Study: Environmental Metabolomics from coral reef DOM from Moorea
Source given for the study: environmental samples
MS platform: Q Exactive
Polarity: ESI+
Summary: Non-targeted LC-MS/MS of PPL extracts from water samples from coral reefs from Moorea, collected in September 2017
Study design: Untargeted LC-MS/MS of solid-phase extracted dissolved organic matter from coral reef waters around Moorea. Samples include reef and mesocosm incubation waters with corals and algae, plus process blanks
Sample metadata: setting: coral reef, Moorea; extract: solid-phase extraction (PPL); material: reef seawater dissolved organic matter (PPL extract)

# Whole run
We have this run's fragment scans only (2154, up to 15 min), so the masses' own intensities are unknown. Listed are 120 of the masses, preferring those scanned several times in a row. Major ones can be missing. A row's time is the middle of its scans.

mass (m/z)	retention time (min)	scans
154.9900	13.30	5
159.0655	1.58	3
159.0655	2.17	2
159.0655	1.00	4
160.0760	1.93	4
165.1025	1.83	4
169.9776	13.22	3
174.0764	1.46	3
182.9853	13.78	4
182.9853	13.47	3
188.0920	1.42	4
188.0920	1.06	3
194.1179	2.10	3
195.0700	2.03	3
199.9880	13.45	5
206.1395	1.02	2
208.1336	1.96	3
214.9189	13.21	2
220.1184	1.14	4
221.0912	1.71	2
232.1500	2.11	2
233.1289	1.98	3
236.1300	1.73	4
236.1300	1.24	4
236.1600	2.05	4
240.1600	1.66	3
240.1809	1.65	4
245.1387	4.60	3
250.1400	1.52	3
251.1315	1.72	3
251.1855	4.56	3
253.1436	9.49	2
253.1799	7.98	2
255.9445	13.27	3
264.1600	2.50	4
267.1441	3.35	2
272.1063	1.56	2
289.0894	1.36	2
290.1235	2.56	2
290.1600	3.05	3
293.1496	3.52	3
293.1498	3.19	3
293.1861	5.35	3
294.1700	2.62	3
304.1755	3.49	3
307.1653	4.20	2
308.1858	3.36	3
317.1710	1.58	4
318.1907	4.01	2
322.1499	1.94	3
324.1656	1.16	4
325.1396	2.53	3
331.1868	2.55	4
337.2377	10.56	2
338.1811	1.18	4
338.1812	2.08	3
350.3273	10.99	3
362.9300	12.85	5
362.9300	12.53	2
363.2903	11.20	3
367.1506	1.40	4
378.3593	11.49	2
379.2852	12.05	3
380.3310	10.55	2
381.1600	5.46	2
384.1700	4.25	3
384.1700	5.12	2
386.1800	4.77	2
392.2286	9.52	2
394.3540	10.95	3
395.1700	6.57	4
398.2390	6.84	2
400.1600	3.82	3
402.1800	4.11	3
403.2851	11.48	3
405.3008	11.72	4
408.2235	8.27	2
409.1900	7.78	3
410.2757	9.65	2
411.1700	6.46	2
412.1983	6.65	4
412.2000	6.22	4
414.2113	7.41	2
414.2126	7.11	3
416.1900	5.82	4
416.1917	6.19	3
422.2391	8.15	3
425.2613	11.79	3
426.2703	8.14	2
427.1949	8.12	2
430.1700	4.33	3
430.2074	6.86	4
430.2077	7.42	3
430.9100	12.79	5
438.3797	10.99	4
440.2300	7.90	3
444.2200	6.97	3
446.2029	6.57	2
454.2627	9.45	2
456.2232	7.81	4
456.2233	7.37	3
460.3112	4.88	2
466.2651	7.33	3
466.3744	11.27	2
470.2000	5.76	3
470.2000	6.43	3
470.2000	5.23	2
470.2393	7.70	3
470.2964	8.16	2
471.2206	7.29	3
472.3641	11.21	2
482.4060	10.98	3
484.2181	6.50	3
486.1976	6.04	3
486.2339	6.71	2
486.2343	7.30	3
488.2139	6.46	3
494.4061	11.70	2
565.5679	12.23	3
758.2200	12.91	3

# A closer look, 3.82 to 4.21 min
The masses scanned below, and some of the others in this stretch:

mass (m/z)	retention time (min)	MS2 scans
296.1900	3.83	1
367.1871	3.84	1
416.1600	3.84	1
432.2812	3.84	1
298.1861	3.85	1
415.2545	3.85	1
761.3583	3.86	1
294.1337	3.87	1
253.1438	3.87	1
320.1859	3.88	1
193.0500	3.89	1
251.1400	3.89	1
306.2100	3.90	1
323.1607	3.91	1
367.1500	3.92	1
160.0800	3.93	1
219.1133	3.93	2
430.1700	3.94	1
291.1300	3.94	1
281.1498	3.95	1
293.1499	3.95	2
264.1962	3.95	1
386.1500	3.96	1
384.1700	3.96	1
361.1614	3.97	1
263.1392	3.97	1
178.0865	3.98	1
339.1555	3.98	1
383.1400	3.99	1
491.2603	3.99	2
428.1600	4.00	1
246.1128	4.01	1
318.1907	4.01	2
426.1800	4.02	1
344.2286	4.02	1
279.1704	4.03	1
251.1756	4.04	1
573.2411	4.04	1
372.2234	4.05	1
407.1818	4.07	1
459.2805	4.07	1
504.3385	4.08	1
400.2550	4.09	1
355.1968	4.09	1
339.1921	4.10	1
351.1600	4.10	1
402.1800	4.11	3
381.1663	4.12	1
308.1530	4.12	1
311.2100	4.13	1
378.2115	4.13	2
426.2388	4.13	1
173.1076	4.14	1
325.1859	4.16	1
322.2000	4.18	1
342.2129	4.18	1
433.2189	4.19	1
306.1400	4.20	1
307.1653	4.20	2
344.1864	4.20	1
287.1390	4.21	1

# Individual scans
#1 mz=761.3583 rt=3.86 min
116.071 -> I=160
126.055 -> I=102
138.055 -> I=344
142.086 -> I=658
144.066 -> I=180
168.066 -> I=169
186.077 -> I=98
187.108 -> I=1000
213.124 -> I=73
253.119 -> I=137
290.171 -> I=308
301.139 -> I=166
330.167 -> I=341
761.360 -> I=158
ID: Ion formula probably C32H53N6O15+. Confidence 0.75.
Annotated peaks: m/z 761.360 C32H53N6O15+ (precursor); m/z 330.167 C14H24N3O6+; m/z 301.139 C13H21N2O6+; m/z 290.171 C12H24N3O5+; m/z 213.124 C10H17N2O3+; m/z 187.108 C8H15N2O3+; m/z 186.077 C8H12NO4+; m/z 168.066 C8H10NO3+; m/z 144.066 C6H10NO3+; m/z 142.086 C7H12NO2+; m/z 138.055 C7H8NO2+; m/z 126.055 C6H8NO2+; m/z 116.071 C5H10NO2+

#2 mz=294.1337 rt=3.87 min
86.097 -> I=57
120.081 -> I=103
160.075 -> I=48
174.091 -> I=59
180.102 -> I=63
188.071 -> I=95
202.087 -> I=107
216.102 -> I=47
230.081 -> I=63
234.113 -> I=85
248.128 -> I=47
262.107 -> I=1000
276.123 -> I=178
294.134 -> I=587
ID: Ion C15H20NO5+, likely [M+H]+ of C15H19NO5; structure open. Confidence 0.89.
Annotated peaks: m/z 294.134 C15H20NO5+ (precursor); m/z 276.123 C15H18NO4+ loss of H2O; m/z 262.107 C14H16NO4+ loss of CH4O; m/z 248.128 C14H18NO3+ loss of CH2O2; m/z 234.113 C13H16NO3+ loss of C2H4O2; m/z 230.081 C13H12NO3+; m/z 216.102 C13H14NO2+ loss of C2H6O3; m/z 202.087 C12H12NO2+ loss of C3H8O3; m/z 188.071 C11H10NO2+; m/z 180.102 C10H14NO2+; m/z 174.091 C11H12NO+; m/z 160.075 C10H10NO+; m/z 120.081 C8H10N+; m/z 86.097 C5H12N+

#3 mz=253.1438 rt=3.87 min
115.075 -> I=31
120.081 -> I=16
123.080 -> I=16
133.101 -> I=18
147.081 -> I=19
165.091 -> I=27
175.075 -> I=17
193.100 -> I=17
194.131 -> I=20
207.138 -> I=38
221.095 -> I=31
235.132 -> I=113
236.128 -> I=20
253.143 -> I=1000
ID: Mass differences fit H2O to 235.132, CH2O2 to 207.138. By mass alone: 165.091 C10H13O2+, 133.101 C10H13+, 123.080 C8H11O+, 120.081 C8H10N+, 115.075 C6H11O2+.

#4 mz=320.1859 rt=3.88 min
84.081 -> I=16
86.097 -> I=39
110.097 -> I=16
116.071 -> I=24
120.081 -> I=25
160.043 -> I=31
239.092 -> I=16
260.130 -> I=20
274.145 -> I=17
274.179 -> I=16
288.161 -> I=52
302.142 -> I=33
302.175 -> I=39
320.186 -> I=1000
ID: The ion is C18H26NO4+. Confidence 0.95.
Annotated peaks: m/z 320.186 C18H26NO4+ (precursor); m/z 302.175 C18H24NO3+ loss of H2O; m/z 288.161 C17H22NO3+ loss of CH4O; m/z 274.145 C16H20NO3+ loss of C2H6O; m/z 120.081 C8H10N+; m/z 116.071 C5H10NO2+; m/z 110.097 C7H12N+; m/z 86.097 C5H12N+; m/z 84.081 C5H10N+

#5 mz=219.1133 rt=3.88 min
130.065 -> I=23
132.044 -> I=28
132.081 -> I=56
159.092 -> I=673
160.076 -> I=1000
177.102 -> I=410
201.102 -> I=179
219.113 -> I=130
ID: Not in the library, but it fragments like C5:0 Serotonin (CCCCC(=O)NCCc1c[nH]c2ccc(O)cc12) offset by -42.0470 = -C3H6. Formula C12H14N2O2, [M+H]+.
Annotated peaks: m/z 219.113 C12H15N2O2+ (precursor); m/z 201.102 C12H13N2O+ loss of H2O; m/z 177.102 C10H13N2O+ loss of C2H2O; m/z 160.076 C10H10NO+ loss of C2H5NO; m/z 159.092 C10H11N2+ loss of C2H4O2; m/z 132.081 C9H10N+ loss of C3H5NO2; m/z 132.044 C8H6NO+ loss of C4H9NO

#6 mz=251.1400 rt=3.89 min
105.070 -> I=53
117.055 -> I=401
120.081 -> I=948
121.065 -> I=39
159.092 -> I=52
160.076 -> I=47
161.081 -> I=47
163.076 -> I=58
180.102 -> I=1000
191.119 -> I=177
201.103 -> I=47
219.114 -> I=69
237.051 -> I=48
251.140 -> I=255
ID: Ion C13H19N2O3+, likely [M+H]+ of C13H18N2O3; structure open. Confidence 0.99. Likely class: Carboxylic acids and derivatives.
Annotated peaks: m/z 251.140 C13H19N2O3+ (precursor); m/z 219.114 C12H15N2O2+ loss of CH4O; m/z 201.103 C12H13N2O+; m/z 180.102 C10H14NO2+ loss of C3H5NO; m/z 163.076 C10H11O2+ loss of C3H8N2O; m/z 160.076 C10H10NO+ loss of C3H9NO2; m/z 159.092 C10H11N2+ loss of C3H8O3; m/z 120.081 C8H10N+; m/z 117.055 C5H9O3+; m/z 105.070 C8H9+

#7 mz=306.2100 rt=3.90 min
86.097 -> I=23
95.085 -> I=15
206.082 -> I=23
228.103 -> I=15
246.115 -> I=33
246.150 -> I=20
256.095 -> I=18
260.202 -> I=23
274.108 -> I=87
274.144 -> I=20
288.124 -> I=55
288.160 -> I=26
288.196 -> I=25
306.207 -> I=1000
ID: By mass alone: 95.085 C7H11+, 86.097 C5H12N+.

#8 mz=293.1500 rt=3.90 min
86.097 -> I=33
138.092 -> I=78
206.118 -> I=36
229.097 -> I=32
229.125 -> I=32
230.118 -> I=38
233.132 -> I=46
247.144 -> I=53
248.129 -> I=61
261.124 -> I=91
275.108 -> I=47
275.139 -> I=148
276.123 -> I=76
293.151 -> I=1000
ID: Ion C15H21N2O4+, likely [M+H]+ of C15H20N2O4; structure open. Confidence 0.71.
Structure candidates for C15H20N2O4 [M+H]+, most likely first: Epiderstatin, CC1CC(C)C(O)=NC1=CC(=O)CC1CC(=O)N=C(O)C1 0.39; Bripiodionen, CC(C)C1OC(=C2C(=O)C(CC(N)=O)N=C2O)C=CC1C 0.28; CC1CC(C)C(O)=C(C(=N)CC2CC(=O)NC(=O)C2)C1=O 0.05; not listed 0.28
Annotated peaks: m/z 293.151 C15H21N2O4+ (precursor); m/z 276.123 C15H18NO4+ loss of NH3; m/z 275.139 C15H19N2O3+ loss of H2O; m/z 261.124 C14H17N2O3+ loss of CH4O; m/z 248.129 C14H18NO3+ loss of CH3NO; m/z 247.144 C14H19N2O2+ loss of CH2O2; m/z 230.118 C14H16NO2+ loss of CH5NO2; m/z 229.097 C13H13N2O2+; m/z 206.118 C12H16NO2+ loss of C3H5NO2; m/z 138.092 C8H12NO+; m/z 86.097 C5H12N+

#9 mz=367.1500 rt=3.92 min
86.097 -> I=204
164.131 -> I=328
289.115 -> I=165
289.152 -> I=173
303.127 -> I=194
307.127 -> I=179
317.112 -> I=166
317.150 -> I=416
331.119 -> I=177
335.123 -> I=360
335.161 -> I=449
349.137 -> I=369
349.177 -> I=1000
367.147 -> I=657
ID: Ion formula probably C17H23N2O7+. This scan alone may not settle the call.

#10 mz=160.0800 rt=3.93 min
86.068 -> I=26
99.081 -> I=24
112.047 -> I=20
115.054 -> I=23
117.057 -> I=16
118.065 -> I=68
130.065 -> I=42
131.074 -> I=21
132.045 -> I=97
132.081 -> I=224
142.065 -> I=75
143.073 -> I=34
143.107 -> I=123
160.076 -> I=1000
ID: By mass alone: 99.081 C6H11O+.

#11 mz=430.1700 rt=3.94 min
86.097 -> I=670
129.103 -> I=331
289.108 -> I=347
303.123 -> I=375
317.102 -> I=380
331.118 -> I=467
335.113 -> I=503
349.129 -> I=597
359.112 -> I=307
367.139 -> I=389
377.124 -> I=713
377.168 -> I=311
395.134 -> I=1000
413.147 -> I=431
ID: The ion is C19H28NO10+. Confidence 1.00.
Annotated peaks: m/z 395.134 C19H23O9+ loss of H2O + NH3; m/z 377.168 C16H27NO9+•; m/z 377.124 C19H21O8+ loss of 2 H2O + NH3; m/z 367.139 C18H23O8+ loss of CH5NO2; m/z 359.112 C19H19O7+; m/z 349.129 C18H21O7+; m/z 335.113 C17H19O7+; m/z 331.118 C18H19O6+; m/z 317.102 C17H17O6+; m/z 303.123 C17H19O5+; m/z 289.108 C16H17O5+

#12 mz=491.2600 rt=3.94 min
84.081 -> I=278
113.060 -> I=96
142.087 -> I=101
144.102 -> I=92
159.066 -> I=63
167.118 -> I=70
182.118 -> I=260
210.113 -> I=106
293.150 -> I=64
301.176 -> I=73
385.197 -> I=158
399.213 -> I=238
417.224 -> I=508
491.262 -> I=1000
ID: By mass alone: 167.118 C9H15N2O+, 159.066 C7H11O4+, 144.102 C7H14NO2+, 142.087 C7H12NO2+, 113.060 C6H9O2+, 84.081 C5H10N+. Candidate ion formulas, none certain: C22H39N2O10+ 0.23.

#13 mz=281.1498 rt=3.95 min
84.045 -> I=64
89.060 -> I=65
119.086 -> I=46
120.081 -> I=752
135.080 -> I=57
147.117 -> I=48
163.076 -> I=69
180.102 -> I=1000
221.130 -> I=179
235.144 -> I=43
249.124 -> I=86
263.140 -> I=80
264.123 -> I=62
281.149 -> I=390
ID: Ion C14H21N2O4+, likely [M+H]+ of C14H20N2O4; structure open. Confidence 0.98. Likely class: Carboxylic acids and derivatives.
Structure candidates for C14H20N2O4 [M+H]+, most likely first: COC(=O)C(Cc1ccccc1)NC(=O)C(N)C(C)O (in silico) 0.17; not listed 0.83
Annotated peaks: m/z 281.149 C14H21N2O4+ (precursor); m/z 264.123 C14H18NO4+ loss of NH3; m/z 263.140 C14H19N2O3+ loss of H2O; m/z 249.124 C13H17N2O3+ loss of CH4O; m/z 235.144 C13H19N2O2+ loss of CH2O2; m/z 221.130 C12H17N2O2+ loss of C2H4O2; m/z 180.102 C10H14NO2+; m/z 163.076 C10H11O2+; m/z 147.117 C11H15+; m/z 135.080 C9H11O+; m/z 120.081 C8H10N+; m/z 119.086 C9H11+; m/z 84.045 C4H6NO+

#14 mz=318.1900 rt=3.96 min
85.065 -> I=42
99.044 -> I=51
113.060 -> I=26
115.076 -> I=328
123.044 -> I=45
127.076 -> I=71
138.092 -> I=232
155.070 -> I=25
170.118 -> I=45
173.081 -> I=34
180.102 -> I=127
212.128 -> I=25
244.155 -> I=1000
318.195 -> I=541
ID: By mass alone: 138.092 C8H12NO+, 127.076 C7H11O2+, 115.076 C6H11O2+, 99.044 C5H7O2+.

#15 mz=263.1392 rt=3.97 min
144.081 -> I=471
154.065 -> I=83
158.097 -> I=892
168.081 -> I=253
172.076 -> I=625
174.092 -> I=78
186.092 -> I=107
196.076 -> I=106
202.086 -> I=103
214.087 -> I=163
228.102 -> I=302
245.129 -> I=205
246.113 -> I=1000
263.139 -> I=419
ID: The ion is C14H19N2O3+. Confidence 1.00.
Annotated peaks: m/z 263.139 C14H19N2O3+ (precursor); m/z 246.113 C14H16NO3+ loss of NH3; m/z 245.129 C14H17N2O2+ loss of H2O; m/z 228.102 C14H14NO2+ loss of H2O + NH3; m/z 214.087 C13H12NO2+; m/z 202.086 C12H12NO2+ loss of C2H7NO; m/z 196.076 C13H10NO+; m/z 186.092 C12H12NO+ loss of C2H7NO2; m/z 174.092 C11H12NO+ loss of C3H7NO2; m/z 172.076 C11H10NO+ loss of C3H9NO2; m/z 168.081 C12H10N+; m/z 158.097 C11H12N+; m/z 154.065 C11H8N+; m/z 144.081 C10H10N+

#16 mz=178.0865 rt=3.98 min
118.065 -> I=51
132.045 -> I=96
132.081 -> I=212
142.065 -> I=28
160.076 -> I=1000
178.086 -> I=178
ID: Ion C10H12NO2+, likely [M+H]+ of C10H11NO2; structure open. Confidence 0.90.
Structure candidates for C10H11NO2 [M+H]+, most likely first: 3-(2-hydroxyethyl)-1,3-dihydroindol-2-one, O=C1Nc2ccccc2C1CCO 0.09; 3-hydroxy-1,3,4,5-tetrahydro-1-benzazepin-2-one, O=C1Nc2ccccc2CCC1O 0.08; 3a-Hydroxyfuroindoline, OC12CCOC1Nc1ccccc12 0.04; CC1c2ccccc2NC(=O)C1O (in silico) 0.03; not listed 0.76
Annotated peaks: m/z 178.086 C10H12NO2+ (precursor); m/z 160.076 C10H10NO+ loss of H2O; m/z 132.081 C9H10N+ loss of CH2O2; m/z 132.045 C8H6NO+ loss of C2H6O; m/z 118.065 C8H8N+ loss of C2H4O2

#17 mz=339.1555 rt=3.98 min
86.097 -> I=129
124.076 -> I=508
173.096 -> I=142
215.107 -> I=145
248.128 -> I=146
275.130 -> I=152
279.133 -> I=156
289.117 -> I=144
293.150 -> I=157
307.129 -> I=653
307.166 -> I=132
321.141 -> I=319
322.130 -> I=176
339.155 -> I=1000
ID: Ion formula probably C16H23N2O6+. Confidence 0.65.
Annotated peaks: m/z 339.155 C16H23N2O6+ (precursor); m/z 307.129 C15H19N2O5+ loss of CH4O; m/z 293.150 C15H21N2O4+ loss of CH2O2; m/z 248.128 C14H18NO3+ loss of C2H5NO3; m/z 215.107 C14H15O2+; m/z 173.096 C12H13O+; m/z 124.076 C7H10NO+; m/z 86.097 C5H12N+

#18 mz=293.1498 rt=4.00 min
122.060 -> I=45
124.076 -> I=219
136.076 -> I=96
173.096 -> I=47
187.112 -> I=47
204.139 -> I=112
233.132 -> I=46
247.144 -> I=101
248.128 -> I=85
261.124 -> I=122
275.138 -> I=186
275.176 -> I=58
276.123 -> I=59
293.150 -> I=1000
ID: The ion is C15H21N2O4+. Confidence 0.99.
Annotated peaks: m/z 293.150 C15H21N2O4+ (precursor); m/z 276.123 C15H18NO4+ loss of NH3; m/z 275.138 C15H19N2O3+ loss of H2O; m/z 261.124 C14H17N2O3+ loss of CH4O; m/z 248.128 C14H18NO3+ loss of CH3NO; m/z 247.144 C14H19N2O2+ loss of CH2O2; m/z 204.139 C13H18NO+ loss of C2H3NO3; m/z 187.112 C13H15O+; m/z 173.096 C12H13O+; m/z 136.076 C8H10NO+; m/z 124.076 C7H10NO+; m/z 122.060 C7H8NO+

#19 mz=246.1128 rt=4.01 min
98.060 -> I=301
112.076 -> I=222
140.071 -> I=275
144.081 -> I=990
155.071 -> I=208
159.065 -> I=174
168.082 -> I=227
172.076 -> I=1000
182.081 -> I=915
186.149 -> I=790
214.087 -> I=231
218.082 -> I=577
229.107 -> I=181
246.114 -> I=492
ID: The ion is C14H16NO3+. Confidence 1.00.
Annotated peaks: m/z 246.114 C14H16NO3+ (precursor); m/z 218.082 C12H12NO3+ loss of C2H4; m/z 214.087 C13H12NO2+ loss of CH4O; m/z 182.081 C9H12NO3+ loss of C5H4; m/z 172.076 C11H10NO+ loss of C3H6O2; m/z 168.082 C12H10N+ loss of C2H6O3; m/z 155.071 C8H11O3+ loss of C6H5N; m/z 144.081 C10H10N+; m/z 140.071 C7H10NO2+; m/z 112.076 C6H10NO+; m/z 98.060 C5H8NO+

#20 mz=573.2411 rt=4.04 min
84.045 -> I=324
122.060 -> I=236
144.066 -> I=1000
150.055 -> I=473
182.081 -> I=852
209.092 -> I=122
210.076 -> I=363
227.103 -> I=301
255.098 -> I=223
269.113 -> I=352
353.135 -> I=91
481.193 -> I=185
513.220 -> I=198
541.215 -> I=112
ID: The ion is C24H37N4O12+. Confidence 0.91.
Annotated peaks: m/z 541.215 C23H33N4O11+ loss of CH4O; m/z 513.220 C22H33N4O10+ loss of C2H4O2; m/z 481.193 C21H29N4O9+ loss of C3H8O3; m/z 353.135 C16H21N2O7+; m/z 269.113 C12H17N2O5+; m/z 255.098 C11H15N2O5+; m/z 227.103 C10H15N2O4+; m/z 210.076 C10H12NO4+; m/z 209.092 C10H13N2O3+; m/z 182.081 C9H12NO3+; m/z 150.055 C8H8NO2+; m/z 144.066 C6H10NO3+; m/z 122.060 C7H8NO+; m/z 84.045 C4H6NO+

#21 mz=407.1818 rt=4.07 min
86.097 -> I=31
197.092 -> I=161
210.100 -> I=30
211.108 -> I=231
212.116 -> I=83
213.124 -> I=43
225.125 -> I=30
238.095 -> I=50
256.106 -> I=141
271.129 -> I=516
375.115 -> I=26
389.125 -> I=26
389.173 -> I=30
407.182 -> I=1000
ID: Ion formula probably C20H27N2O7+. Confidence 0.72.
Annotated peaks: m/z 407.182 C20H27N2O7+ (precursor); m/z 271.129 C12H19N2O5+; m/z 256.106 C11H16N2O5+•; m/z 225.125 C11H17N2O3+; m/z 213.124 C10H17N2O3+; m/z 212.116 C10H16N2O3+•; m/z 211.108 C10H15N2O3+; m/z 197.092 C9H13N2O3+; m/z 86.097 C5H12N+

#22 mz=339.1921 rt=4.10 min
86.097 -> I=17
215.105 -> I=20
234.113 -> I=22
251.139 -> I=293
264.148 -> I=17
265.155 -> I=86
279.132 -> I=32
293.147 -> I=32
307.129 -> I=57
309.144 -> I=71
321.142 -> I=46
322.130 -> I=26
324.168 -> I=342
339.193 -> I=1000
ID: Ion formula probably C17H27N2O5+. This scan alone may not settle the call. Confidence 0.77.
Annotated peaks: m/z 339.193 C17H27N2O5+ (precursor); m/z 324.168 C16H24N2O5+•; m/z 309.144 C15H21N2O5+ loss of C2H6; m/z 265.155 C14H21N2O3+ loss of C3H6O2; m/z 251.139 C13H19N2O3+ loss of C4H8O2; m/z 234.113 C13H16NO3+; m/z 86.097 C5H12N+

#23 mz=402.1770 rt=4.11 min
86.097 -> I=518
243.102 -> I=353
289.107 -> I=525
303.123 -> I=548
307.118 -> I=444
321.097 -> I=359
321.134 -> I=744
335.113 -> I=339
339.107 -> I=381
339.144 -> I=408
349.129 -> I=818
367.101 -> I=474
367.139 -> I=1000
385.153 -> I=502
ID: The ion is C18H28NO9+. Confidence 1.00.
Annotated peaks: m/z 367.139 C18H23O8+ loss of H2O + NH3; m/z 349.129 C18H21O7+ loss of 2 H2O + NH3; m/z 339.144 C17H23O7+ loss of CH5NO2; m/z 339.107 C16H19O8+; m/z 335.113 C17H19O7+; m/z 321.134 C17H21O6+; m/z 321.097 C16H17O7+; m/z 307.118 C16H19O6+; m/z 303.123 C17H19O5+; m/z 289.107 C16H17O5+; m/z 243.102 C15H15O3+

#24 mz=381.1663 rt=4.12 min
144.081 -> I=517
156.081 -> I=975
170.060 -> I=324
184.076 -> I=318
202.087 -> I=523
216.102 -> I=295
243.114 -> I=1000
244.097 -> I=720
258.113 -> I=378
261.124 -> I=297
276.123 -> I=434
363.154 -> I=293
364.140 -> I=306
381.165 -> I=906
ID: Ion C18H25N2O7+; neutral C18H24N2O7, RDBE 8; structure open.
Annotated peaks: m/z 381.165 C18H25N2O7+ (precursor); m/z 364.140 C18H22NO7+ loss of NH3; m/z 276.123 C15H18NO4+; m/z 261.124 C14H17N2O3+; m/z 258.113 C15H16NO3+; m/z 244.097 C14H14NO3+; m/z 243.114 C14H15N2O2+; m/z 216.102 C13H14NO2+; m/z 202.087 C12H12NO2+; m/z 184.076 C12H10NO+; m/z 170.060 C11H8NO+; m/z 156.081 C11H10N+; m/z 144.081 C10H10N+

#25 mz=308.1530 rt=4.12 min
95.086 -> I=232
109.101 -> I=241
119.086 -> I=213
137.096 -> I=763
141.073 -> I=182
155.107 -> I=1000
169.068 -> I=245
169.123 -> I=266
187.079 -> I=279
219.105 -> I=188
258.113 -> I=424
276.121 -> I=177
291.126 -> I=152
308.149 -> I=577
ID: Mass differences fit NH3 to 291.126. By mass alone: 169.123 C10H17O2+, 155.107 C9H15O2+, 137.096 C9H13O+, 119.086 C9H11+, 109.101 C8H13+, 95.086 C7H11+.

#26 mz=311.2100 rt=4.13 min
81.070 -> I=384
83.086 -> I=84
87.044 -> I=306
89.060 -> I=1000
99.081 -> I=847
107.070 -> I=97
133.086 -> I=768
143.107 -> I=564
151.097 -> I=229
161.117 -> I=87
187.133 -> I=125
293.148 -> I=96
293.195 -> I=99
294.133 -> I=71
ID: By mass alone: 161.117 C8H17O3+, 133.086 C6H13O3+, 107.070 C4H11O3+, 99.081 C6H11O+, 89.060 C4H9O2+, 87.044 C4H7O2+, 83.086 C6H11+, 81.070 C6H9+.

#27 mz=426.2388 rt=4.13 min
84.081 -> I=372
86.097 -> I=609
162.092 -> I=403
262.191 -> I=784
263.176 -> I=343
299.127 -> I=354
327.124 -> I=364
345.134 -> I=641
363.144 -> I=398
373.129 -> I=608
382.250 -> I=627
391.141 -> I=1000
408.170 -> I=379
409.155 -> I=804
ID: Mass differences fit CO2 to 382.250. By mass alone: 86.097 C5H12N+, 84.081 C5H10N+.

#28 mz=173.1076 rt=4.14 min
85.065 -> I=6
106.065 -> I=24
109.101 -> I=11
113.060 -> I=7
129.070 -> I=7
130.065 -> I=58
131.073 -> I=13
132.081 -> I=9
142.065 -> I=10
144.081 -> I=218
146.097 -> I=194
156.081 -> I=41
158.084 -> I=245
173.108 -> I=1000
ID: The ion is C11H13N2+. Confidence 1.00.
Annotated peaks: m/z 173.108 C11H13N2+ (precursor); m/z 158.084 C10H10N2+•; m/z 156.081 C11H10N+ loss of NH3; m/z 146.097 C10H12N+ loss of HCN; m/z 144.081 C10H10N+ loss of CH3N; m/z 142.065 C10H8N+ loss of CH5N; m/z 130.065 C9H8N+ loss of C2H5N; m/z 106.065 C7H8N+ loss of C4H5N

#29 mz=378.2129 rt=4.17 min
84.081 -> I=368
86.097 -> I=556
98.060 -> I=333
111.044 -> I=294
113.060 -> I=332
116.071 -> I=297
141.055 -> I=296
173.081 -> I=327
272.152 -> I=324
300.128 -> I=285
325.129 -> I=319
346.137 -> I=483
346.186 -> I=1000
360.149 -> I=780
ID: Ion formula probably C17H32NO8+. The call may need more than this one scan. Confidence 0.53.
Annotated peaks: m/z 346.186 C16H28NO7+ loss of CH4O; m/z 173.081 C8H13O4+; m/z 141.055 C7H9O3+; m/z 113.060 C6H9O2+; m/z 111.044 C6H7O2+

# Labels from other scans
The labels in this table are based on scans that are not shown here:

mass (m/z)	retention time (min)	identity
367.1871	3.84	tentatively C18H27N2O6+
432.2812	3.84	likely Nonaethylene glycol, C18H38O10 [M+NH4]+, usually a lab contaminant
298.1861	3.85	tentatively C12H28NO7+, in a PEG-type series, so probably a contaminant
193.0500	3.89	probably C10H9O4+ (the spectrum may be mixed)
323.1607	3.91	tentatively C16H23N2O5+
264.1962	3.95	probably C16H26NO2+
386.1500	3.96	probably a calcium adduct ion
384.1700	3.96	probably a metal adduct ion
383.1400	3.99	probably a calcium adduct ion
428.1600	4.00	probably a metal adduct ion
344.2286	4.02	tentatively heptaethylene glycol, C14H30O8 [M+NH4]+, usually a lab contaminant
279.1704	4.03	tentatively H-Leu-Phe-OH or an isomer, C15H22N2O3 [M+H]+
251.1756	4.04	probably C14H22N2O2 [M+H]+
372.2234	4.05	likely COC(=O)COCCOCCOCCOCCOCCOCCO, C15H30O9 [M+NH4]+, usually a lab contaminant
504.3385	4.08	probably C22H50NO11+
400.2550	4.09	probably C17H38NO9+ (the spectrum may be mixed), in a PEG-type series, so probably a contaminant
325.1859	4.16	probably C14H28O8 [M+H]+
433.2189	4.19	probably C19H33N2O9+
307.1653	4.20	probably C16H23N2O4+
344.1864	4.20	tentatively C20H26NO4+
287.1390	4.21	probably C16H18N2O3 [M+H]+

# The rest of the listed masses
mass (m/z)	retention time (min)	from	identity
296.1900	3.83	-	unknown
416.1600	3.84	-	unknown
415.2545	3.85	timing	probably [M+H]+ of the molecule that gives 432.2812 (likely Nonaethylene glycol), usually a lab contaminant
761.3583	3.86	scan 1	tentatively C32H53N6O15+
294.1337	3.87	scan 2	probably C15H19NO5 [M+H]+
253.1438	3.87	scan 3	unknown
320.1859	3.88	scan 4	C18H26NO4+
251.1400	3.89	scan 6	probably C13H18N2O3 [M+H]+
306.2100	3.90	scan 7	unknown
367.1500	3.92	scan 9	tentatively C17H23N2O7+
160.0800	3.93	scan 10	unknown
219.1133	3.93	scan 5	probably C12H14N2O2 [M+H]+
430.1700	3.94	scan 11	C19H28NO10+
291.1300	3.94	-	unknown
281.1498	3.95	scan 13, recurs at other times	probably C14H20N2O4 [M+H]+ (perhaps background, or a peak's tail)
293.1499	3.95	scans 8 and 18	probably C15H20N2O4 [M+H]+
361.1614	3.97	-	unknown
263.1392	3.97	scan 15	C14H19N2O3+
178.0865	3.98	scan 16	probably C10H11NO2 [M+H]+
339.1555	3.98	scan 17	tentatively C16H23N2O6+
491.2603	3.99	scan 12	unknown
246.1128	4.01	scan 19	C14H16NO3+
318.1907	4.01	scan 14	unknown
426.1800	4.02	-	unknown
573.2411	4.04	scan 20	C24H37N4O12+
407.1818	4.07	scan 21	tentatively C20H27N2O7+
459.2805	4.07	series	probably an ethoxylated polymer, in a series with steps of C2H4O
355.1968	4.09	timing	probably [M+H]+ of the molecule that gives 372.2234 (likely COC(=O)COCCOCCOCCOCCOCCOCCO), usually a lab contaminant
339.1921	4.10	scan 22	tentatively C17H27N2O5+
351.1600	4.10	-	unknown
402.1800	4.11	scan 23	C18H28NO9+
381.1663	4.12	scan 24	C18H25N2O7+
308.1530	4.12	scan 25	unknown
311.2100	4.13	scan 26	unknown
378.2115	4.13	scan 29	tentatively C17H32NO8+
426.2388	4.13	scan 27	unknown
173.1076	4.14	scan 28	C11H13N2+
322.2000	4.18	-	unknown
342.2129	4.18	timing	probably [M+NH4]+ of the molecule that gives 325.1859 (C14H28O8)
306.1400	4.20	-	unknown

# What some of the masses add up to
- At 3.84 min, 2 masses probably come from one molecule, likely Nonaethylene glycol (C18H38O10), usually a lab contaminant: 432.2812 [M+NH4]+ and 415.2545 [M+H]+.
- At 4.05 min, 2 masses probably come from one molecule, likely COC(=O)COCCOCCOCCOCCOCCOCCO (C15H30O9), usually a lab contaminant: 372.2234 [M+NH4]+ and 355.1968 [M+H]+.
- At 4.16 min, 2 masses probably come from one molecule, C14H28O8: 325.1859 [M+H]+ and 342.2129 [M+NH4]+.